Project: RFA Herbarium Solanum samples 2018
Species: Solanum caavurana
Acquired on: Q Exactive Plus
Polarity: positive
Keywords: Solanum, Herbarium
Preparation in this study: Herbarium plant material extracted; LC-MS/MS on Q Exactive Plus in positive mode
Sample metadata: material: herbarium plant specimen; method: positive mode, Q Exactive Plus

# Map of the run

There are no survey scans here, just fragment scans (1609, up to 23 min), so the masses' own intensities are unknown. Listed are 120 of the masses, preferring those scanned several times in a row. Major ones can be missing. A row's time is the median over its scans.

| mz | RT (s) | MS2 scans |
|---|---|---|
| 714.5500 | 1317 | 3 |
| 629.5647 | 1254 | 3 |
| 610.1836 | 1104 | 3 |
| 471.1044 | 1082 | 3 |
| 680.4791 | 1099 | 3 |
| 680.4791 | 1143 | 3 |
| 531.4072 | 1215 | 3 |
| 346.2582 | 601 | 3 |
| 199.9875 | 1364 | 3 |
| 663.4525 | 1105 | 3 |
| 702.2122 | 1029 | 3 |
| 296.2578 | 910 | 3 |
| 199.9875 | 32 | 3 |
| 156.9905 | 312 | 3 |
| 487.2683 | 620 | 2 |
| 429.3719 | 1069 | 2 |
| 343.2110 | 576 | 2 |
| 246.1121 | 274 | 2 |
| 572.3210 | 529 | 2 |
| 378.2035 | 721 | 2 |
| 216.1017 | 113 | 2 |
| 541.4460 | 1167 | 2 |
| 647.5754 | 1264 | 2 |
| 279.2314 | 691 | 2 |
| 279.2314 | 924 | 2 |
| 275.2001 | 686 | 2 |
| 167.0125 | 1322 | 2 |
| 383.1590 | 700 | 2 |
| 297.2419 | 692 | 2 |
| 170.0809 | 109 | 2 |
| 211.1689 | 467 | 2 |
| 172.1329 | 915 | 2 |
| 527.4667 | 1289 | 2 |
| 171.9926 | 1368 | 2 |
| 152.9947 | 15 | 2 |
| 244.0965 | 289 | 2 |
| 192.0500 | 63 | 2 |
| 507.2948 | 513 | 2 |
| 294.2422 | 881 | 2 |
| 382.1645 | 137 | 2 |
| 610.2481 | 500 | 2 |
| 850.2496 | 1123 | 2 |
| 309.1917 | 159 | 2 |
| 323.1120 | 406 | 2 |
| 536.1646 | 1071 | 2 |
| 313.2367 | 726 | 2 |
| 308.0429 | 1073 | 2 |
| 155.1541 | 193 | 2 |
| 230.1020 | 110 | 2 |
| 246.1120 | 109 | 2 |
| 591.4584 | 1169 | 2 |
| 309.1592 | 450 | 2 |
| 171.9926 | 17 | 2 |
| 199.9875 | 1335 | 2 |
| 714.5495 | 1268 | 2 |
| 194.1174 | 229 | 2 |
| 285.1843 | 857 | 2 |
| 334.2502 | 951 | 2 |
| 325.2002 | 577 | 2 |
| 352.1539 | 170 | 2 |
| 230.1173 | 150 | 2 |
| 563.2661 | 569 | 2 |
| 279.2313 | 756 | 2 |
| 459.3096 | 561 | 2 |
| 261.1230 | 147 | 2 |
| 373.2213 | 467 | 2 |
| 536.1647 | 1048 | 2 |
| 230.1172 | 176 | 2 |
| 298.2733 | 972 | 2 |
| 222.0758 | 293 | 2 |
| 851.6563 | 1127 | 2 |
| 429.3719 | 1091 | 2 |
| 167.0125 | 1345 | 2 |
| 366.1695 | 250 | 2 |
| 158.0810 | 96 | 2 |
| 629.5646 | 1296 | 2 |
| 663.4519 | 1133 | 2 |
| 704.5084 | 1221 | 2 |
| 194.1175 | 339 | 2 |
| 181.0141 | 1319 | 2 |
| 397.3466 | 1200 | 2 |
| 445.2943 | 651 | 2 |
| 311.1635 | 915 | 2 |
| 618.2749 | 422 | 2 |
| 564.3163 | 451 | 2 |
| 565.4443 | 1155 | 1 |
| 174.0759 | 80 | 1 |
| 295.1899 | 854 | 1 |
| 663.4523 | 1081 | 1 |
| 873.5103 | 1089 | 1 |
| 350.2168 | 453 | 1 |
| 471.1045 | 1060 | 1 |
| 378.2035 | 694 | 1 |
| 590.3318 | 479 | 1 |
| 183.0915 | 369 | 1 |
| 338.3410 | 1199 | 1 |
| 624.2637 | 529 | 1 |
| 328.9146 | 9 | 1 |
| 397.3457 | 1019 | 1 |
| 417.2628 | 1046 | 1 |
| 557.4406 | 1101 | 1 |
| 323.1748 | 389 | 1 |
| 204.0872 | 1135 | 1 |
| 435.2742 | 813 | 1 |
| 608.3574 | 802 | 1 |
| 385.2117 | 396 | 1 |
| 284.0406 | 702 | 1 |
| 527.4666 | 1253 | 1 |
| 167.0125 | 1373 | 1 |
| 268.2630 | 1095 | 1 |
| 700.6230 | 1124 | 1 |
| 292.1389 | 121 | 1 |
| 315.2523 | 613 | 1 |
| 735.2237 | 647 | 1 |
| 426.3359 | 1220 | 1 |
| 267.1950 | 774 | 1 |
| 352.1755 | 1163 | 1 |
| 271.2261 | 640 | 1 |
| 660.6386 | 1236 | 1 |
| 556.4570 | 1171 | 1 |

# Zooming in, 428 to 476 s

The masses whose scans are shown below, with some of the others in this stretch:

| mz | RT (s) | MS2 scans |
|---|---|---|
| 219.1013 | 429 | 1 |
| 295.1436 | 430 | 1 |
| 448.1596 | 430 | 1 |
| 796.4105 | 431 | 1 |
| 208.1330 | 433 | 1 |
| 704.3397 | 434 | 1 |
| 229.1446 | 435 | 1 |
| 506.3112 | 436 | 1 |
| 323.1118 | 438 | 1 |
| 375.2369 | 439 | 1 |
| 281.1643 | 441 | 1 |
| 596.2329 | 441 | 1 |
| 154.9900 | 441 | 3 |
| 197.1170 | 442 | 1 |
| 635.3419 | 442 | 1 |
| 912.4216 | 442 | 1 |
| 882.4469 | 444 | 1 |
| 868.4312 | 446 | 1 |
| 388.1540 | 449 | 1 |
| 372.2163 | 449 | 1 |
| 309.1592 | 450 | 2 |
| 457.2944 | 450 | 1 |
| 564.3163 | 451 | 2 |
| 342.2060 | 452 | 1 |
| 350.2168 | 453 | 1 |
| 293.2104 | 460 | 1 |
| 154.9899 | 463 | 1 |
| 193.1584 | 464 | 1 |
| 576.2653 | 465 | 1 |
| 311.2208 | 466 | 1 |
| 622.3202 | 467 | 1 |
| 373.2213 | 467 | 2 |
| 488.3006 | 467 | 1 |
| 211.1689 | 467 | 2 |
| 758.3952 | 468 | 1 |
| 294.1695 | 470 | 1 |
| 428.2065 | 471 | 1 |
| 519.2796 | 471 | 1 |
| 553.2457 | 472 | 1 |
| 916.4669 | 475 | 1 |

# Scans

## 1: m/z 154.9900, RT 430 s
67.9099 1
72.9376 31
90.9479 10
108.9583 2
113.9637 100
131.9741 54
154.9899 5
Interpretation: Reads as inorganic or metal-containing ion.

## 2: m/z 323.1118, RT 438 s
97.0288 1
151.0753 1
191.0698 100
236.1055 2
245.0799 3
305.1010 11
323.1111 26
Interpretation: Ion formula C16H19O7+; adduct and structure open.

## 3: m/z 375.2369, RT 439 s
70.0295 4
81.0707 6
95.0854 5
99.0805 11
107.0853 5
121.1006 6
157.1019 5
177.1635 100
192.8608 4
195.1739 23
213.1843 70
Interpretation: Tentatively Tsangane L 3-glucoside, CC1=C(CCC(C)O)C(C)(C)CC(OC2OC(CO)C(O)C(O)C2O)C1 or a related isomer (C19H34O7, [M+H]+). Likely class: Prenol lipids.
Candidates for C19H34O7 [M+H]+, with the chance of each: Tsangane L 3-glucoside, CC1=C(CCC(C)O)C(C)(C)CC(OC2OC(CO)C(O)C(O)C2O)C1: 0.32 | CC1=C(CCC(C)OC2OC(CO)C(O)C(O)C2O)C(C)(C)CC(O)C1: 0.12 | other: 0.56

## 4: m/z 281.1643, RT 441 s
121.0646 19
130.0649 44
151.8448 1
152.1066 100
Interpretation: Likely formula C18H20N2O ([M+H]+, ion C18H21N2O+).

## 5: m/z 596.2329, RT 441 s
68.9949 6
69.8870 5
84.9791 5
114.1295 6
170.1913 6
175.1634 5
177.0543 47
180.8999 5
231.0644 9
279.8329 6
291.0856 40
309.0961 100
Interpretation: Likely formula C28H34O13 ([M+NH4]+, ion C28H38NO13+).

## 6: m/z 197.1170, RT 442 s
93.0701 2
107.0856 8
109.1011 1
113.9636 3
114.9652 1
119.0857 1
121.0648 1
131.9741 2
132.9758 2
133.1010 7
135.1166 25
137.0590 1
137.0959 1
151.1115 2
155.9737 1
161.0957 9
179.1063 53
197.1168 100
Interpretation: [M+H]+, C11H16O3, OC1CC(C)(C)C2=CC(=O)OC2(C)C1, Loliolide [level 2]. (Benzofurans)

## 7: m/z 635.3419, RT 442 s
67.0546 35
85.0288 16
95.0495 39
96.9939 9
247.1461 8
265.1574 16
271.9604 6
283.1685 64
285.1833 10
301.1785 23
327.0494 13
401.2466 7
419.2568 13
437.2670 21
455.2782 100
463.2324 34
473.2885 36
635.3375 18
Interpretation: Best ion formula, uncertain: C34H51O11+.

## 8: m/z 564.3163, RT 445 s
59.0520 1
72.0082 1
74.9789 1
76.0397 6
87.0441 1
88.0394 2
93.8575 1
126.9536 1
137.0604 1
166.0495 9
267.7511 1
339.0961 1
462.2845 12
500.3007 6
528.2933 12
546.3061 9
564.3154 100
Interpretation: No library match. No confident formula. Precursor loses H2O to 546.3061, CH2O2 + H2O to 500.3007. Low-mass fragments fit 88.0394 C3H6NO2+, 87.0441 C4H7O2+, 76.0397 C2H6NO2+, 72.0082 C2H2NO2+.

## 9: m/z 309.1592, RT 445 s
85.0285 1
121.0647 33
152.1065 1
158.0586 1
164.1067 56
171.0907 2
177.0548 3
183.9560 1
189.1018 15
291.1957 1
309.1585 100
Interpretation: Likely formula C19H20N2O2 ([M+H]+, ion C19H21N2O2+).

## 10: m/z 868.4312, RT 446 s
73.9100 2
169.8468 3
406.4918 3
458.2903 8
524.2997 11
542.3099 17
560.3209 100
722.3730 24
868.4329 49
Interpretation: Best ion formula, uncertain: C43H66NO17+.

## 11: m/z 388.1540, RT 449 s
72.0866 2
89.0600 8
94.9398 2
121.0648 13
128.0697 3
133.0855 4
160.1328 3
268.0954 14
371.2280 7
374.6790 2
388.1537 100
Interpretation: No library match. No confident formula. Low-mass fragments fit 160.1328 C8H18NO2+, 133.0855 C6H13O3+, 121.0648 C8H9O+, 89.0600 C4H9O2+.

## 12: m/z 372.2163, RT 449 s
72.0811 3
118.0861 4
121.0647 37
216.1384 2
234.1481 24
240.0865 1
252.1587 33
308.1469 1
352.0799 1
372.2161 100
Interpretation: Ion formula C22H30NO4+; adduct and structure open.

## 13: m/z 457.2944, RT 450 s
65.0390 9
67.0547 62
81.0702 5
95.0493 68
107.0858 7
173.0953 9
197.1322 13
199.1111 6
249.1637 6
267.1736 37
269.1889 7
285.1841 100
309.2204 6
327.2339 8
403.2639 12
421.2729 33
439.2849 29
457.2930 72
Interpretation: Ion formula C28H41O5+; adduct and structure open. Likely class: Steroids and steroid derivatives.

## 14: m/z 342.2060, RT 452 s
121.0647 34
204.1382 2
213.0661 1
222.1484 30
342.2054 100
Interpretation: Ion formula C21H28NO3+; adduct and structure open.

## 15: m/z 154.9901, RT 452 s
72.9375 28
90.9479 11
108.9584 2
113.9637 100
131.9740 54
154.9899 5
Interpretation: Reads as inorganic or metal-containing ion.

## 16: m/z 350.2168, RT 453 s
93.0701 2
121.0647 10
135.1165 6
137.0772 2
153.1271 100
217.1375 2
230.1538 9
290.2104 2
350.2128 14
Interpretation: Ion formula C16H32NO7+; adduct and structure open.

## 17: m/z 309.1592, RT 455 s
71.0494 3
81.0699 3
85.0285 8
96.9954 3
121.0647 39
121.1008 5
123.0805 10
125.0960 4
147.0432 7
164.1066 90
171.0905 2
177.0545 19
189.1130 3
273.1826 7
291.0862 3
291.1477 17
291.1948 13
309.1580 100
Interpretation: Likely formula C19H20N2O2 ([M+H]+, ion C19H21N2O2+).

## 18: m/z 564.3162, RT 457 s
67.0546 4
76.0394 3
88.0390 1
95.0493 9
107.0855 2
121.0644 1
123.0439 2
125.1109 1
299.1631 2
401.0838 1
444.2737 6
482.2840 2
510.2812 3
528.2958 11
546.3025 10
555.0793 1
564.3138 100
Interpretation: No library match. No confident formula. Precursor loses 2 H2O to 528.2958. Low-mass fragments fit 123.0439 C7H7O2+, 107.0855 C8H11+, 95.0493 C6H7O+, 76.0394 C2H6NO2+, 67.0546 C5H7+.

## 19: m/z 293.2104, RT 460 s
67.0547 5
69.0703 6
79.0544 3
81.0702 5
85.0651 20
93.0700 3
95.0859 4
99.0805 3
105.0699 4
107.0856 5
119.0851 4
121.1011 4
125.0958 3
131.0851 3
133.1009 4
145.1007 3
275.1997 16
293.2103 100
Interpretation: Ion formula C18H29O3+; adduct and structure open. Likely class: Fatty Acyls.

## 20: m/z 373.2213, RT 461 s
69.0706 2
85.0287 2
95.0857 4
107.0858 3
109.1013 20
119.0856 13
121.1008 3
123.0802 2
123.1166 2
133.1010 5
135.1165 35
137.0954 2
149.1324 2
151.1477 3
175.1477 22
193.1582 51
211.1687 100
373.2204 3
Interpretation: Tentatively CC1=C(CCC(C)OC2OC(CO)C(O)C(O)C2O)C(C)(C)CC(=O)C1 or a related isomer (C19H32O7, [M+H]+). Likely class: Fatty Acyls.

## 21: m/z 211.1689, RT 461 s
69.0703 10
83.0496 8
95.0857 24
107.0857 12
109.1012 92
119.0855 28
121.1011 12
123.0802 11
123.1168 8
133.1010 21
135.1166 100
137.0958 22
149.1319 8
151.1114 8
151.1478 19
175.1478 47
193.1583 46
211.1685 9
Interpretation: Ion formula C13H23O2+; adduct and structure open. Possibly formed in the source.

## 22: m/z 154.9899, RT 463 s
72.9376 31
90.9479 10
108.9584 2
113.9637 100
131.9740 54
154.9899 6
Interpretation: Reads as inorganic or metal-containing ion.

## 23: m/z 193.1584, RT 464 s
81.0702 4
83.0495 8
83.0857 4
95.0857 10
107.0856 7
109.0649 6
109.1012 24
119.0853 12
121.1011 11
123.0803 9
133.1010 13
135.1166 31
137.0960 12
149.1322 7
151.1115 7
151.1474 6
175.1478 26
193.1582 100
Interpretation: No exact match. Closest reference: 12-Hydroxy lauric acid, O=C(O)CCCCCCCCCCCO ([M+H-2H2O]+ 181.1587), shifted by +12.0000 (+C). Ion formula C13H21O+. The link is tentative.

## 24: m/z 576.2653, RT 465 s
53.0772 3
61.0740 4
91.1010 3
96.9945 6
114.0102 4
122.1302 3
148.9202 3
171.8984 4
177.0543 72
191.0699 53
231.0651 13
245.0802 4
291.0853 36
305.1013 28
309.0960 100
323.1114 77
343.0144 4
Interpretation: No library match. Candidate ion formulas, none certain: C26H42NO13+, score 0.26.

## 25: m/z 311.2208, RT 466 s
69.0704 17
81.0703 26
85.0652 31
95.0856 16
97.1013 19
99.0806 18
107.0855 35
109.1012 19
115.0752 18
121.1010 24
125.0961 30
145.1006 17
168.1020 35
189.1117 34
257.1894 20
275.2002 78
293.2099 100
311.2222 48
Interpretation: Ion formula C18H31O4+; adduct and structure open. Likely class: Fatty Acyls.

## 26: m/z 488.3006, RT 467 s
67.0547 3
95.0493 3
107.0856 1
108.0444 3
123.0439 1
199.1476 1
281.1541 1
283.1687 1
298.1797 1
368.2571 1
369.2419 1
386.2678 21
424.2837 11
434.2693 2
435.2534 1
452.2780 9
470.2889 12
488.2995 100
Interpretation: Best ion formula, uncertain: C28H42NO6+.

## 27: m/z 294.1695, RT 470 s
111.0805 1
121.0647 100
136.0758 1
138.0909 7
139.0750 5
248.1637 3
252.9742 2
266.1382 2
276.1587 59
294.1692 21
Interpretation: Ion formula C16H24NO4+; adduct and structure open.

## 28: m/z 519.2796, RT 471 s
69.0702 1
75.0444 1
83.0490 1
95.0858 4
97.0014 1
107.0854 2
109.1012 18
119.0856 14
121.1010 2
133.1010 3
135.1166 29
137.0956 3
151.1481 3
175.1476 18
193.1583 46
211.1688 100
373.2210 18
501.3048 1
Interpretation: Likely formula C25H42O11 ([M+H]+, ion C25H43O11+). Likely class: Fatty Acyls.

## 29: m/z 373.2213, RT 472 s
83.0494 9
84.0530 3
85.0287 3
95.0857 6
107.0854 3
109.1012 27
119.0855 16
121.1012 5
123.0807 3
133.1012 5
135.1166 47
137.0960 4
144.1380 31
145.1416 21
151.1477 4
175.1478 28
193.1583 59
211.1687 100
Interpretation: Ion formula C19H33O7+; adduct and structure open. Likely class: Fatty Acyls.

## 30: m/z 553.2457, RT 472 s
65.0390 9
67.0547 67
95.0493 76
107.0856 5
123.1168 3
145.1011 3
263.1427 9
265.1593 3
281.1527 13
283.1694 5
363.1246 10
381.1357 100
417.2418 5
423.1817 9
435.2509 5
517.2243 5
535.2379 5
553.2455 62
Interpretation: Likely formula C28H40O9S ([M+H]+, ion C28H41O9S+). Likely class: Steroids and steroid derivatives.

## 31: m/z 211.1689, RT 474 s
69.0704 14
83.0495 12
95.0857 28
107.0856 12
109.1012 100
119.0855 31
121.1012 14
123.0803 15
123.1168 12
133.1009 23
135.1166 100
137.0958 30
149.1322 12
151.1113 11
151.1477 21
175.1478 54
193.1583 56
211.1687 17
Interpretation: Ion formula C13H23O2+; adduct and structure open. Possibly formed in the source.

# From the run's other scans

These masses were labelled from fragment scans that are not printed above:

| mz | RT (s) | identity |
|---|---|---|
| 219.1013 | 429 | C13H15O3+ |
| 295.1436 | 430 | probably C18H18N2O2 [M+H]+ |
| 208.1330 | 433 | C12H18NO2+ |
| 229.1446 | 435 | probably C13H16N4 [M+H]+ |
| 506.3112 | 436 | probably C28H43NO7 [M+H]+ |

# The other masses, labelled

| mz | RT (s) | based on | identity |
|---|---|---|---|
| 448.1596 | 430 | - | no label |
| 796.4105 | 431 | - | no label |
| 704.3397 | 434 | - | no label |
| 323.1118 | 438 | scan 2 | C16H19O7+ |
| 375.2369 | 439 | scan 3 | tentatively Tsangane L 3-glucoside or an isomer, C19H34O7 [M+H]+ |
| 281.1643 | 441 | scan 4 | probably C18H20N2O [M+H]+ |
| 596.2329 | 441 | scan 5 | probably C28H34O13 [M+NH4]+ |
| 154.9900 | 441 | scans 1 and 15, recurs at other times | probably an inorganic or metal-containing ion (perhaps background, or a peak's tail) |
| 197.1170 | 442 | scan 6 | putatively Loliolide, C11H16O3 [M+H]+ |
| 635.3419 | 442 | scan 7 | tentatively C34H51O11+ |
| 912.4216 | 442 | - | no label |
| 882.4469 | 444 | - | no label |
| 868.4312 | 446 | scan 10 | tentatively C43H66NO17+ |
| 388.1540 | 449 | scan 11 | no label |
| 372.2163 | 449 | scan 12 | C22H30NO4+ |
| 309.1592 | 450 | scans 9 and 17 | probably C19H20N2O2 [M+H]+ |
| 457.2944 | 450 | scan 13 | C28H41O5+ |
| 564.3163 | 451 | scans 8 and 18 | no label |
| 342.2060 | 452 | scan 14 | C21H28NO3+ |
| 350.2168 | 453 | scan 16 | C16H32NO7+ |
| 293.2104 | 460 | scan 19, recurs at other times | C18H29O3+ (perhaps background, or a peak's tail) |
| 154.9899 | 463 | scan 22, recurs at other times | probably an inorganic or metal-containing ion (perhaps background, or a peak's tail) |
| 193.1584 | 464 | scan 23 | C13H21O+ |
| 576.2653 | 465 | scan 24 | no label |
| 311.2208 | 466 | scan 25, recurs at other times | C18H31O4+ (perhaps background, or a peak's tail) |
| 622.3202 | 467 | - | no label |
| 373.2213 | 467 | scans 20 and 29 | tentatively CC1=C(CCC(C)OC2OC(CO)C(O)C(O)C2O)C(C)(C)CC(=O)C1 or an isomer, C19H32O7 [M+H]+ |
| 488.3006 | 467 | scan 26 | tentatively C28H42NO6+ |
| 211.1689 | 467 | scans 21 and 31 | C13H23O2+ |
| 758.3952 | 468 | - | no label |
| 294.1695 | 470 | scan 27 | C16H24NO4+ |
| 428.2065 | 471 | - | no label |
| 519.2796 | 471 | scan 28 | probably C25H42O11 [M+H]+ |
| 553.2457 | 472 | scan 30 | probably C28H40O9S [M+H]+ |
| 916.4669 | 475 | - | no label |